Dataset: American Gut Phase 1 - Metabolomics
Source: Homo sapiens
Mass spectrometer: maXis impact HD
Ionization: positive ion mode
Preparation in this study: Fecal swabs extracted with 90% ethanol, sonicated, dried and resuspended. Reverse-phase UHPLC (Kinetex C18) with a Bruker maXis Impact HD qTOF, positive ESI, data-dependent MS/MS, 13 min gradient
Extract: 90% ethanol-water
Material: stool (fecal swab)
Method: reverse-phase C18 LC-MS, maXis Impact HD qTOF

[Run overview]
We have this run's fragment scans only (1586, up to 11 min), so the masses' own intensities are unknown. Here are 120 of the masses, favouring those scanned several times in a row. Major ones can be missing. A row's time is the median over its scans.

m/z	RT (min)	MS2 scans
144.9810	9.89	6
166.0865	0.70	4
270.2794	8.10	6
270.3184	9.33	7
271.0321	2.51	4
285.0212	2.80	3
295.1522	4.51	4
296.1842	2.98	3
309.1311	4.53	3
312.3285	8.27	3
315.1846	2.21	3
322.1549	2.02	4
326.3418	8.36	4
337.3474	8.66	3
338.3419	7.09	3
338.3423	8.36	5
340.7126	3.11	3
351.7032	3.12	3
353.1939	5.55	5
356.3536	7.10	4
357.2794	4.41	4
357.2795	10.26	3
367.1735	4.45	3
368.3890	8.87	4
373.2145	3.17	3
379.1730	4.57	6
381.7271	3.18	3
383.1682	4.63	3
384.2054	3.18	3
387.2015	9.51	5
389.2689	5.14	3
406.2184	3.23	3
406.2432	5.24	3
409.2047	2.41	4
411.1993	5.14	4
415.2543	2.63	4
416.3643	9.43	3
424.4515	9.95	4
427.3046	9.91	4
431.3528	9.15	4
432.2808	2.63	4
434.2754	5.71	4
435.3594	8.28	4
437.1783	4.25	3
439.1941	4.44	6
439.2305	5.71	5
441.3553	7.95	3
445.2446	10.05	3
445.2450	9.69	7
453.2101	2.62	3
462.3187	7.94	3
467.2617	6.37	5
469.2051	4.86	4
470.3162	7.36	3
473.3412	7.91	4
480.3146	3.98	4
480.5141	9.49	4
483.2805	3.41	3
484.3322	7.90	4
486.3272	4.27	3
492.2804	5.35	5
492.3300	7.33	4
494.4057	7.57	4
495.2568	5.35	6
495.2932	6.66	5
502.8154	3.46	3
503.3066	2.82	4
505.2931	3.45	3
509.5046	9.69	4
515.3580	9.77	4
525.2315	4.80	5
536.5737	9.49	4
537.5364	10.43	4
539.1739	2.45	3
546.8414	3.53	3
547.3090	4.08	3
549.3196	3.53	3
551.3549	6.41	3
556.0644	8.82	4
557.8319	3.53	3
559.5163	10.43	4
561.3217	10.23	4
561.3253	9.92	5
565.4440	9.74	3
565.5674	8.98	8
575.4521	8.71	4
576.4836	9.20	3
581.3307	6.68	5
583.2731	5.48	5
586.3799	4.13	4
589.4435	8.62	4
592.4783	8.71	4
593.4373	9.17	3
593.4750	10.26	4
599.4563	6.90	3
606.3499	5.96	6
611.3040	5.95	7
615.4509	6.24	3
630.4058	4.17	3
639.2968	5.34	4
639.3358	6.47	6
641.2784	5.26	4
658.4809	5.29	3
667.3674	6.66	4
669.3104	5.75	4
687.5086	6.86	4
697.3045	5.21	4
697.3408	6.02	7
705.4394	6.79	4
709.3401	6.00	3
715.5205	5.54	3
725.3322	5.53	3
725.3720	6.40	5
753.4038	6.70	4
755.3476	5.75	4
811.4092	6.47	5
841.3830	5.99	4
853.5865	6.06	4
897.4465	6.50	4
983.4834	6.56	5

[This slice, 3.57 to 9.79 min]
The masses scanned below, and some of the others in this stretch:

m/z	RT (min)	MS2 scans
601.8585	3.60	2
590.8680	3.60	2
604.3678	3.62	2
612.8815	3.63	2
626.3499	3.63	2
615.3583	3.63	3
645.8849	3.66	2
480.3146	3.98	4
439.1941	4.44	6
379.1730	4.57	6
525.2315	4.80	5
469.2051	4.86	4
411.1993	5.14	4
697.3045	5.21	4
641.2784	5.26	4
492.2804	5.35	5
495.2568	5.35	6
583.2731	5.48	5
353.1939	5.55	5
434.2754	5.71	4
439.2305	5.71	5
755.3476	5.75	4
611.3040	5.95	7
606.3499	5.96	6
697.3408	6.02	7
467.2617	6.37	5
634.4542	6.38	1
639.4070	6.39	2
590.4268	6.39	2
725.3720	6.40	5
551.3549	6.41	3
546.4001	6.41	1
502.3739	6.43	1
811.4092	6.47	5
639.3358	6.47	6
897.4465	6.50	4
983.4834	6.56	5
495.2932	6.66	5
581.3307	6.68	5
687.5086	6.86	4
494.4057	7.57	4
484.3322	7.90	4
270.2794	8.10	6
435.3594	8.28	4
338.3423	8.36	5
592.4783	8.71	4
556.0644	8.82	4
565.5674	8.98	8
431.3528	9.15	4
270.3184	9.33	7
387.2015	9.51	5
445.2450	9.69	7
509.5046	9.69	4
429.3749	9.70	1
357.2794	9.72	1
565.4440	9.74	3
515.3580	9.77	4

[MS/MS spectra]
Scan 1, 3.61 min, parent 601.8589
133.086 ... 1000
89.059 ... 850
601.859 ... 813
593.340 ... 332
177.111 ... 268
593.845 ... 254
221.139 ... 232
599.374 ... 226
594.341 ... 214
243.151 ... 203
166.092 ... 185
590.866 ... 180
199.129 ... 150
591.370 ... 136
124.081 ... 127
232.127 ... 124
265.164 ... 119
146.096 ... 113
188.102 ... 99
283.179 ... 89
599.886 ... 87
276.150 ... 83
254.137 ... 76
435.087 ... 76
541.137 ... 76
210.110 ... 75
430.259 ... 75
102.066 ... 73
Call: Low-mass fragments fit 146.096 C10H12N+, 89.059 C4H9O2+. Possible markers: 89.059 (polyethylene glycol unit).

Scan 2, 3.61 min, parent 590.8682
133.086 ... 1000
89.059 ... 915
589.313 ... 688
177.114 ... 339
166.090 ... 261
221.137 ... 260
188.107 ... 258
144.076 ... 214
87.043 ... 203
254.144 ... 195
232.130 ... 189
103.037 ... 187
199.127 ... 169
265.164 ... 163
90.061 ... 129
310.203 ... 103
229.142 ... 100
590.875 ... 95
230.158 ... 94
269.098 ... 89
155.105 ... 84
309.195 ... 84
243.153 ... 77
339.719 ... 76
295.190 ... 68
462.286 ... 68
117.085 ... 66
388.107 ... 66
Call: Low-mass fragments fit 144.076 C5H10N3O2+, 89.059 C4H9O2+, 87.043 C4H7O2+. Possible markers: 89.059 (polyethylene glycol unit).

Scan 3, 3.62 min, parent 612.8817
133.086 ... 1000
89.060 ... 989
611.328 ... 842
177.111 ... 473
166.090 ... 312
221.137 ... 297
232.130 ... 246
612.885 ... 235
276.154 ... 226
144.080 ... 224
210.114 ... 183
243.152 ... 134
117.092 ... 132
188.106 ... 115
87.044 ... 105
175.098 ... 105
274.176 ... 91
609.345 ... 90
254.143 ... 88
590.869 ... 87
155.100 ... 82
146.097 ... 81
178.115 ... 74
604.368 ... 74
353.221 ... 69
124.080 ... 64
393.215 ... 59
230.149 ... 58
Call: Low-mass fragments fit 146.097 C10H12N+, 144.080 C10H10N+, 89.060 C4H9O2+, 87.044 C4H7O2+. Possible markers: 89.060 (polyethylene glycol unit).

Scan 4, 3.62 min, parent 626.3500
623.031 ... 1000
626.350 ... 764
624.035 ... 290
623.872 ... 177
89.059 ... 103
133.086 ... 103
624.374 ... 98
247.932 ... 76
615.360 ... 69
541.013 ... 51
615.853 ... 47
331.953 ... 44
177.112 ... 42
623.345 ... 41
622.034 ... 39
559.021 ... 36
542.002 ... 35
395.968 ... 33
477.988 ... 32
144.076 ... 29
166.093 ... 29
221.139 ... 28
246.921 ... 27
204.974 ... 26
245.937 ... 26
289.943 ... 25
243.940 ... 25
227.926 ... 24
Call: Ion formula probably C30H53NNaO11+. This ion alone may not settle the call. Some main peaks are unassigned, so the spectrum may be mixed.

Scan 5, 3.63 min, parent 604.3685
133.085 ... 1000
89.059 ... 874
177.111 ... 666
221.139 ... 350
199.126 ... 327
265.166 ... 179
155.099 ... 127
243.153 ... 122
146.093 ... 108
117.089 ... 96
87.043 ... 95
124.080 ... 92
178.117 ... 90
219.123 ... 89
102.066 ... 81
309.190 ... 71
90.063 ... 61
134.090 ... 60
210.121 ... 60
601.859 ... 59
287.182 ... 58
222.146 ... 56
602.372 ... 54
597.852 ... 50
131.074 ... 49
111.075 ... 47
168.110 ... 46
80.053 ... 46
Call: Ion formula probably C30H54NO11+. This scan alone may not settle the call.
Peaks: 89.059: C4H9O2+ | 177.111: C8H17O4+ | 219.123: C10H19O5+ | 221.139: C13H19NO2+• | 265.166: C15H23NO3+• | 309.190: C14H29O7+

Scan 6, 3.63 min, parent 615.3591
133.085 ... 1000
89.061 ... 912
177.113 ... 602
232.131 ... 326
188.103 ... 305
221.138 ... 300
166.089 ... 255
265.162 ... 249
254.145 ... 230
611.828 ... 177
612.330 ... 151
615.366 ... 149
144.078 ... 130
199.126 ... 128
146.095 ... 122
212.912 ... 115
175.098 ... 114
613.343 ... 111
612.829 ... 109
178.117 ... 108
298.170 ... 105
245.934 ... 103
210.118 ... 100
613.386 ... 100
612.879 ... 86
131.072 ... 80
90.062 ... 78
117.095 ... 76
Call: Ion formula probably C28H55O14+. This ion alone may not settle the call.
Peaks: 89.061: C4H9O2+ | 221.138: C10H21O5+ | 265.162: C12H25O6+ | 298.170: C23H22+•

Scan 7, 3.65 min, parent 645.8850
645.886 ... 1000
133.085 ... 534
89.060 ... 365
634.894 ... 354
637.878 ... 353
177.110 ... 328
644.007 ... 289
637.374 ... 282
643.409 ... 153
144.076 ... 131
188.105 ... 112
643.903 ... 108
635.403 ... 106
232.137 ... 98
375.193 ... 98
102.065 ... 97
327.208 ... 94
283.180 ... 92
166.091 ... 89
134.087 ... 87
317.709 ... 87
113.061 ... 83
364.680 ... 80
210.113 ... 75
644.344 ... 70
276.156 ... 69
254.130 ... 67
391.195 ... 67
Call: Low-mass fragments fit 144.076 C5H10N3O2+, 102.065 C3H8N3O+, 89.060 C4H9O2+. Possible markers: 89.060 (polyethylene glycol unit).

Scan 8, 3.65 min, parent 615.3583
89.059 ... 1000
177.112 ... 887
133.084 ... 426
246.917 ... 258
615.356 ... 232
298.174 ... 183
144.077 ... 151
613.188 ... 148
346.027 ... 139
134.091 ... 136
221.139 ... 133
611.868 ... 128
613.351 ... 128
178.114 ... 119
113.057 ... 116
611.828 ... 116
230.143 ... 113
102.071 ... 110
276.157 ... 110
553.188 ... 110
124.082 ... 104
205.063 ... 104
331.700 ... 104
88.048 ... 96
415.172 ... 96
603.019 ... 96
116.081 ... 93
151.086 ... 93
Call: Ion formula probably C28H55O14+. This ion alone may not settle the call.

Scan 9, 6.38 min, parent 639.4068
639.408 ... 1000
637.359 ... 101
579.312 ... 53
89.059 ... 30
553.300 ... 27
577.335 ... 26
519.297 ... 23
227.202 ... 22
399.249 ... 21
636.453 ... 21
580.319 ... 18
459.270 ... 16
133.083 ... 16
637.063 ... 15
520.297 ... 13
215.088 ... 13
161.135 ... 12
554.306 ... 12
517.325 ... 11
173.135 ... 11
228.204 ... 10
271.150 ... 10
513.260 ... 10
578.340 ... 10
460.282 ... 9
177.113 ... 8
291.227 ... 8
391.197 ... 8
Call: Ion formula probably C35H59O10+. This scan alone may not settle the call.

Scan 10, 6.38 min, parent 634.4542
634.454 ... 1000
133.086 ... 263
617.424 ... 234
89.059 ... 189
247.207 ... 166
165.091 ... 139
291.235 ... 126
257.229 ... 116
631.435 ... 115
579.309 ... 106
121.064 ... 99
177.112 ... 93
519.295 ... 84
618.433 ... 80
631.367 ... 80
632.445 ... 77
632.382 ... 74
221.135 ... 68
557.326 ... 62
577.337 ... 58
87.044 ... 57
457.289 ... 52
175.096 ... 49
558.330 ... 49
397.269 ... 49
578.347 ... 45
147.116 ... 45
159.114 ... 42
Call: Tentatively Nonoxynol-9, CCCCCCCCCc1ccc(OCCOCCOCCOCCOCCOCCOCCOCCOCCO)cc1 (C33H60O10, [M+NH4]+).
Chance of each structure for C33H60O10 [M+NH4]+: 0.65 Nonoxynol-9, CCCCCCCCCc1ccc(OCCOCCOCCOCCOCCOCCOCCOCCOCCO)cc1 | 0.05 CCC(C)CC(C)(CC)c1ccc(OCCOCCOCCOCCOCCOCCOCCOCCOCCO)cc1 | 0.05 CCC(C)CCC(CC)c1ccc(OCCOCCOCCOCCOCCOCCOCCOCCOCCO)cc1 | 0.03 CCCCCCC(C)(C)c1ccc(OCCOCCOCCOCCOCCOCCOCCOCCOCCO)cc1 | 0.22 none of these
Peaks: 87.044: C4H7O2+ | 89.059: C4H9O2+ | 121.064: C8H9O+ | 147.116: C11H15+ | 165.091: C10H13O2+ | 175.096: C8H15O4+ | 177.112: C8H17O4+ | 617.424: C33H61O10+ loss of NH3 | 634.454: C33H64NO10+ (precursor)

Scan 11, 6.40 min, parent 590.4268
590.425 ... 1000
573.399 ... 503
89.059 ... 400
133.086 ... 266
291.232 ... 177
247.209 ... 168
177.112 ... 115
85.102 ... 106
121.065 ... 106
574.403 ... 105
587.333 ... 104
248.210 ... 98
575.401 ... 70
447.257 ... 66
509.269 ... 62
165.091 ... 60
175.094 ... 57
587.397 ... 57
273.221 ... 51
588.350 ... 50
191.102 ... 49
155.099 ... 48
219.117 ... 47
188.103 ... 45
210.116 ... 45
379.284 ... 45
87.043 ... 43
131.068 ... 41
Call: Likely formula C31H56O9 ([M+NH4]+, ion C31H60NO9+).
Chance of each structure for C31H56O9 [M+NH4]+: 0.19 CCCCCCC(C)(C)c1ccc(OCCOCCOCCOCCOCCOCCOCCOCCO)cc1 | 0.18 CCCCCCCCCc1ccc(OCCOCCOCCOCCOCCOCCOCCOCCO)cc1 | 0.63 none of these
Peaks: 85.102: C6H13+ | 121.065: C8H9O+ | 165.091: C10H13O2+ | 219.117: C17H15+ | 273.221: C19H29O+ | 291.232: C19H31O2+ | 447.257: C22H39O9+ | 573.399: C31H57O9+ loss of NH3 | 590.425: C31H60NO9+ (precursor)

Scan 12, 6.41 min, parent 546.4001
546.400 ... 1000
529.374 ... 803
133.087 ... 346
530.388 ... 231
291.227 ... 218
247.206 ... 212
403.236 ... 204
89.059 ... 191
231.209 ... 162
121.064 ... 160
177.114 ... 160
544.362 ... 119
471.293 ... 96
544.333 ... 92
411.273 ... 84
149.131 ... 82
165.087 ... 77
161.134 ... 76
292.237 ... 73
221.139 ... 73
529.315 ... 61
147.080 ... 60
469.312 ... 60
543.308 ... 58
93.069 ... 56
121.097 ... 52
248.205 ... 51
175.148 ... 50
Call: Likely formula C29H52O8 ([M+NH4]+, ion C29H56NO8+).
Chance of each structure for C29H52O8 [M+NH4]+: 0.21 CCCCCCC(C)(C)c1ccc(OCCOCCOCCOCCOCCOCCOCCO)cc1 | 0.12 CCCCCCCCCc1ccc(OCCOCCOCCOCCOCCOCCOCCO)cc1 | 0.67 none of these
Peaks: 93.069: C7H9+ | 121.064: C8H9O+ | 147.080: C10H11O+ | 149.131: C11H17+ | 175.148: C13H19+ | 247.206: C17H27O+ | 469.312: C26H45O7+ | 529.374: C29H53O8+ loss of NH3 | 546.400: C29H56NO8+ (precursor)

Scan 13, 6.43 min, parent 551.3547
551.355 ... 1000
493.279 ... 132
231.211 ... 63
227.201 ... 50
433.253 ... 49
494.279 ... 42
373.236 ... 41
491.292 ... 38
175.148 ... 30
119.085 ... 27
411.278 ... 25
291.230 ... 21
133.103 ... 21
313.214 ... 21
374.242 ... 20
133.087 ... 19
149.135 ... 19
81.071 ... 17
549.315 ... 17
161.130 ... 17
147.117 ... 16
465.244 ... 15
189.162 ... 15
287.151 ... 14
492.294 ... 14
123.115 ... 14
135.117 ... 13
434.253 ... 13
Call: Comes out with scan 12, and the two masses fit one molecule, C29H52O8, as [M+NH4]+ there and [M+Na]+ here. Going by this scan only: Ion formula probably C31H51O8+. This scan alone may not settle the call.
Peaks: 119.085: C9H11+ | 135.117: C10H15+ | 147.117: C11H15+ | 175.148: C13H19+ | 227.201: C14H27O2+ | 231.211: C17H27+ | 291.230: C19H31O2+ | 313.214: C21H29O2+ | 373.236: C23H33O4+ | 493.279: C27H41O8+ loss of C4H10 | 551.355: C31H51O8+ (precursor)

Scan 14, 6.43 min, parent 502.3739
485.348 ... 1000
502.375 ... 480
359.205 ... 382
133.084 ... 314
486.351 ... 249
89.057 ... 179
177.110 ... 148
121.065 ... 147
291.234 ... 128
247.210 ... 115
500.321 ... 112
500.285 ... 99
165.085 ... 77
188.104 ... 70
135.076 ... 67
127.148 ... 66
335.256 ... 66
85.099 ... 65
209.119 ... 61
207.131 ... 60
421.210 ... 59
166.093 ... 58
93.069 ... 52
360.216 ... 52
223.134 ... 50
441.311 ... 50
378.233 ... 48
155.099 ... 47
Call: The ion is C27H52NO7+. This scan alone may not settle the call.
Chance of each structure for C27H48O7 [M+NH4]+: 0.31 CCCCCCCCCc1ccc(OCCOCCOCCOCCOCCOCCO)cc1 | 0.04 CCCCCCCCCc1ccccc1OCCOCCOCCOCCOCCOCCO | 0.65 none of these
Peaks: 93.069: C7H9+ | 121.065: C8H9O+ | 127.148: C9H19+ | 359.205: C18H31O7+ | 485.348: C27H49O7+ loss of NH3 | 502.375: C27H52NO7+ (precursor)

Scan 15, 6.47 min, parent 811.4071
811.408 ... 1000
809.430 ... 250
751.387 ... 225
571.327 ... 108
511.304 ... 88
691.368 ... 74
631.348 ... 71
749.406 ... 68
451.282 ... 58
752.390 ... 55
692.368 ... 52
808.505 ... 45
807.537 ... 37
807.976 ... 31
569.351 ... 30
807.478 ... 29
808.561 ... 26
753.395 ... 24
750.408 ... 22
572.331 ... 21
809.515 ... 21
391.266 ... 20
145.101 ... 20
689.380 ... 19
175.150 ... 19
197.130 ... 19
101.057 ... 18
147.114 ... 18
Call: Ion formula probably C41H63O16+. This scan alone may not settle the call.
Chance of each structure for C41H62O16 [M+H]+: 0.05 CCOCC1C2(C)CCC3C(C)(C(OC(C)=O)C(OC(C)=O)C4(C)C3(O)CC(C)C3OC34C(=O)OC)C2C(OC(C)=O)C(OC(C)=O)C1(COC)C(C)OC(C)=O | 0.05 CCOCC1(C(C)OC(C)=O)C(OC(C)=O)C(OC(C)=O)C2C(C)(CCC3C2(C)C(OC(C)=O)C(OC(C)=O)C2(C)C3(O)CC(C)C3OC32C(=O)OC)C1COC | 0.90 none of these
Peaks: 145.101: C11H13+ | 391.266: C20H39O7+ | 451.282: C29H39O4+ | 511.304: C31H43O6+ | 569.351: C27H53O12+ | 571.327: C33H47O8+ | 631.348: C35H51O10+ | 691.368: C37H55O12+ | 749.406: C40H61O13+ loss of CH2O3 | 751.387: C39H59O14+ loss of C2H4O2 | 811.408: C41H63O16+ (precursor)

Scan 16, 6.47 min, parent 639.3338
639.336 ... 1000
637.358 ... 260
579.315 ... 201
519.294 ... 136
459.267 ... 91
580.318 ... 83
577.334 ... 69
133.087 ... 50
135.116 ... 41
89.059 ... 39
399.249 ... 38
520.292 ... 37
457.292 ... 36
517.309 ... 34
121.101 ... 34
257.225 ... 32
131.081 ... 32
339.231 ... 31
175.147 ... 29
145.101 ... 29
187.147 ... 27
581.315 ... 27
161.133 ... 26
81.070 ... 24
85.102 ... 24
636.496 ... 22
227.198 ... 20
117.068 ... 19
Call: Ion formula probably C31H52NaO12+. This scan alone may not settle the call.
Peaks: 81.070: C6H9+ | 89.059: C4H9O2+ | 121.101: C9H13+ | 135.116: C10H15+ | 145.101: C11H13+ | 175.147: C13H19+ | 187.147: C14H19+ | 339.231: C23H31O2+ | 399.249: C23H36NaO4+ | 577.334: C30H50NaO9+ loss of CH2O3 | 639.336: C31H52NaO12+ (precursor)

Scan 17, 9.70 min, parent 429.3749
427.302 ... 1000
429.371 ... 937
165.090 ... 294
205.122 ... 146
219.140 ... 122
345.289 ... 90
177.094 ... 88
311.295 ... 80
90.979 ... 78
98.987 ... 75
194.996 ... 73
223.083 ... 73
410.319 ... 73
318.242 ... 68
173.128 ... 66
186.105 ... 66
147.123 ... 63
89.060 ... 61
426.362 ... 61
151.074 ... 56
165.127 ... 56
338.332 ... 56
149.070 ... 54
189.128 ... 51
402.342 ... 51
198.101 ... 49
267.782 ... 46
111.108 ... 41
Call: Ion formula probably C29H49O2+. This scan alone may not settle the call.

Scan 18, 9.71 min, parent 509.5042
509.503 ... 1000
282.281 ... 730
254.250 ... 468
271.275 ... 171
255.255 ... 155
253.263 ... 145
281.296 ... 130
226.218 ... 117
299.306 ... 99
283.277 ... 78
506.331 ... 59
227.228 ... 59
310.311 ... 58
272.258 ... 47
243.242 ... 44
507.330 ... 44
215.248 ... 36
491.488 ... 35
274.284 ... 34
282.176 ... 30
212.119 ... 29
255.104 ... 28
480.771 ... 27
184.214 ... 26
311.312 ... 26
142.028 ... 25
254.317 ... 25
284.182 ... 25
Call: Ion formula probably C32H65N2O2+. This scan alone may not settle the call.

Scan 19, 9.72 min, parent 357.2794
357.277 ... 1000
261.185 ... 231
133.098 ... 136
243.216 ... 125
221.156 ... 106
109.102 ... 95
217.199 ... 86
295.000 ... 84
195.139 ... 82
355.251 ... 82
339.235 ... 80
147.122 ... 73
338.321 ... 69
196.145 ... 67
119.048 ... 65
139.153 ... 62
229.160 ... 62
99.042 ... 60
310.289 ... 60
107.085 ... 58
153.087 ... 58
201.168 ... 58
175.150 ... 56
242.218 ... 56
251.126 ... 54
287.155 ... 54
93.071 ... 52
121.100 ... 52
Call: Ion formula probably C24H37O2+.

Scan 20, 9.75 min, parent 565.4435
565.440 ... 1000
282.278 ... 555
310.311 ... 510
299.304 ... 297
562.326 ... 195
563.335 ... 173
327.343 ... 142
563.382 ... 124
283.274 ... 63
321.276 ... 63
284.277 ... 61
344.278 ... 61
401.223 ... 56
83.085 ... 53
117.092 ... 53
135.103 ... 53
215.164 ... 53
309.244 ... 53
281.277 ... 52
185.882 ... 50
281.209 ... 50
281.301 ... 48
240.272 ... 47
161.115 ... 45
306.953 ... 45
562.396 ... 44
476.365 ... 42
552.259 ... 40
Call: Ion formula probably C32H62NaO6+. This ion alone may not settle the call.

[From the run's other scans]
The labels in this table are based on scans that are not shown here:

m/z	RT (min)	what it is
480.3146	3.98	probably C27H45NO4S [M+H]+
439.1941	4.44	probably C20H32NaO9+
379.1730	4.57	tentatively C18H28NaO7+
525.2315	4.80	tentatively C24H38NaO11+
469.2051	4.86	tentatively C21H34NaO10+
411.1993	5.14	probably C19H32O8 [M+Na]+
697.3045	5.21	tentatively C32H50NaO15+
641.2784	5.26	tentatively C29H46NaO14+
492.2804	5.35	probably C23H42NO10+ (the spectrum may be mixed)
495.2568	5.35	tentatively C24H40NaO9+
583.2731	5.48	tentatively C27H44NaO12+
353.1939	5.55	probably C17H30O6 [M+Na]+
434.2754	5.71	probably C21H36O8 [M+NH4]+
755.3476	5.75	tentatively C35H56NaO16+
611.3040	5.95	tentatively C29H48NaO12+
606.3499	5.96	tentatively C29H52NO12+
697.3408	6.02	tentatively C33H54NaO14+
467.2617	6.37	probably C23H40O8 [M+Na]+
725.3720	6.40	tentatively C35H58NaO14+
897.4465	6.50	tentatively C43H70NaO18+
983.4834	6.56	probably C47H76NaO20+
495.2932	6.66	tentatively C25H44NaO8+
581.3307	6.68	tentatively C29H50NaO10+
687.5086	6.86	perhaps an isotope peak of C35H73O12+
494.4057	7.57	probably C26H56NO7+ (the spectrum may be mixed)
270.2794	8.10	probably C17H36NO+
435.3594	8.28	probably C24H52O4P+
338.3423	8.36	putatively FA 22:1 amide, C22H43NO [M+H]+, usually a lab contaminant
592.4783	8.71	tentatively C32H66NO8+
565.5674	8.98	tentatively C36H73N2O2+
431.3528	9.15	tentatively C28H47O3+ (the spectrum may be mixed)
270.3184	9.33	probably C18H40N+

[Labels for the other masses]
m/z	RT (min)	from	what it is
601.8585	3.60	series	likely an ethoxylated polymer, one of a series with steps of C2H4O
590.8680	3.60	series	likely an ethoxylated polymer, one of a series with steps of C2H4O
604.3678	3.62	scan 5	tentatively C30H54NO11+, in a PEG-type series, so probably a contaminant
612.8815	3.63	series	likely an ethoxylated polymer, one of a series with steps of C2H4O
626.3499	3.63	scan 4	tentatively C30H53NNaO11+ (the spectrum may be mixed)
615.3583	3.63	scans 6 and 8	tentatively C28H55O14+, in a PEG-type series, so probably a contaminant
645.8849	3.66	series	likely an ethoxylated polymer, one of a series with steps of C2H4O
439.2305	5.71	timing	probably [M+Na]+ of the molecule that gives 434.2754 (C21H36O8)
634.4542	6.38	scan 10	tentatively Nonoxynol-9, C33H60O10 [M+NH4]+, usually a lab contaminant
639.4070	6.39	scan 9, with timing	tentatively C35H59O10+, though it may just be [M+Na]+ of the molecule that gives 634.4542 (tentatively Nonoxynol-9), usually a lab contaminant
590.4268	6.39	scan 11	probably C31H56O9 [M+NH4]+, in a PEG-type series, so probably a contaminant
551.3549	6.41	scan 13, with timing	tentatively C31H51O8+, though it may just be [M+Na]+ of the molecule that gives 546.4001 (C29H52O8)
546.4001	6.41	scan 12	probably C29H52O8 [M+NH4]+, in a PEG-type series, so probably a contaminant
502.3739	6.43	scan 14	probably C27H52NO7+, in a PEG-type series, so probably a contaminant
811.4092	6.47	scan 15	tentatively C41H63O16+
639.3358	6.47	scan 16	tentatively C31H52NaO12+
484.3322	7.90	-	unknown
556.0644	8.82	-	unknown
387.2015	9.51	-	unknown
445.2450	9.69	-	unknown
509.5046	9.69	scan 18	tentatively C32H65N2O2+
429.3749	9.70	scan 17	tentatively C29H49O2+
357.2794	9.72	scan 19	tentatively C24H37O2+
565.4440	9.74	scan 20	tentatively C32H62NaO6+
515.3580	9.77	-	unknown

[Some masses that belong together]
- At 5.71 min, 2 masses probably come from one molecule, C21H36O8: 434.2754 [M+NH4]+ and 439.2305 [M+Na]+.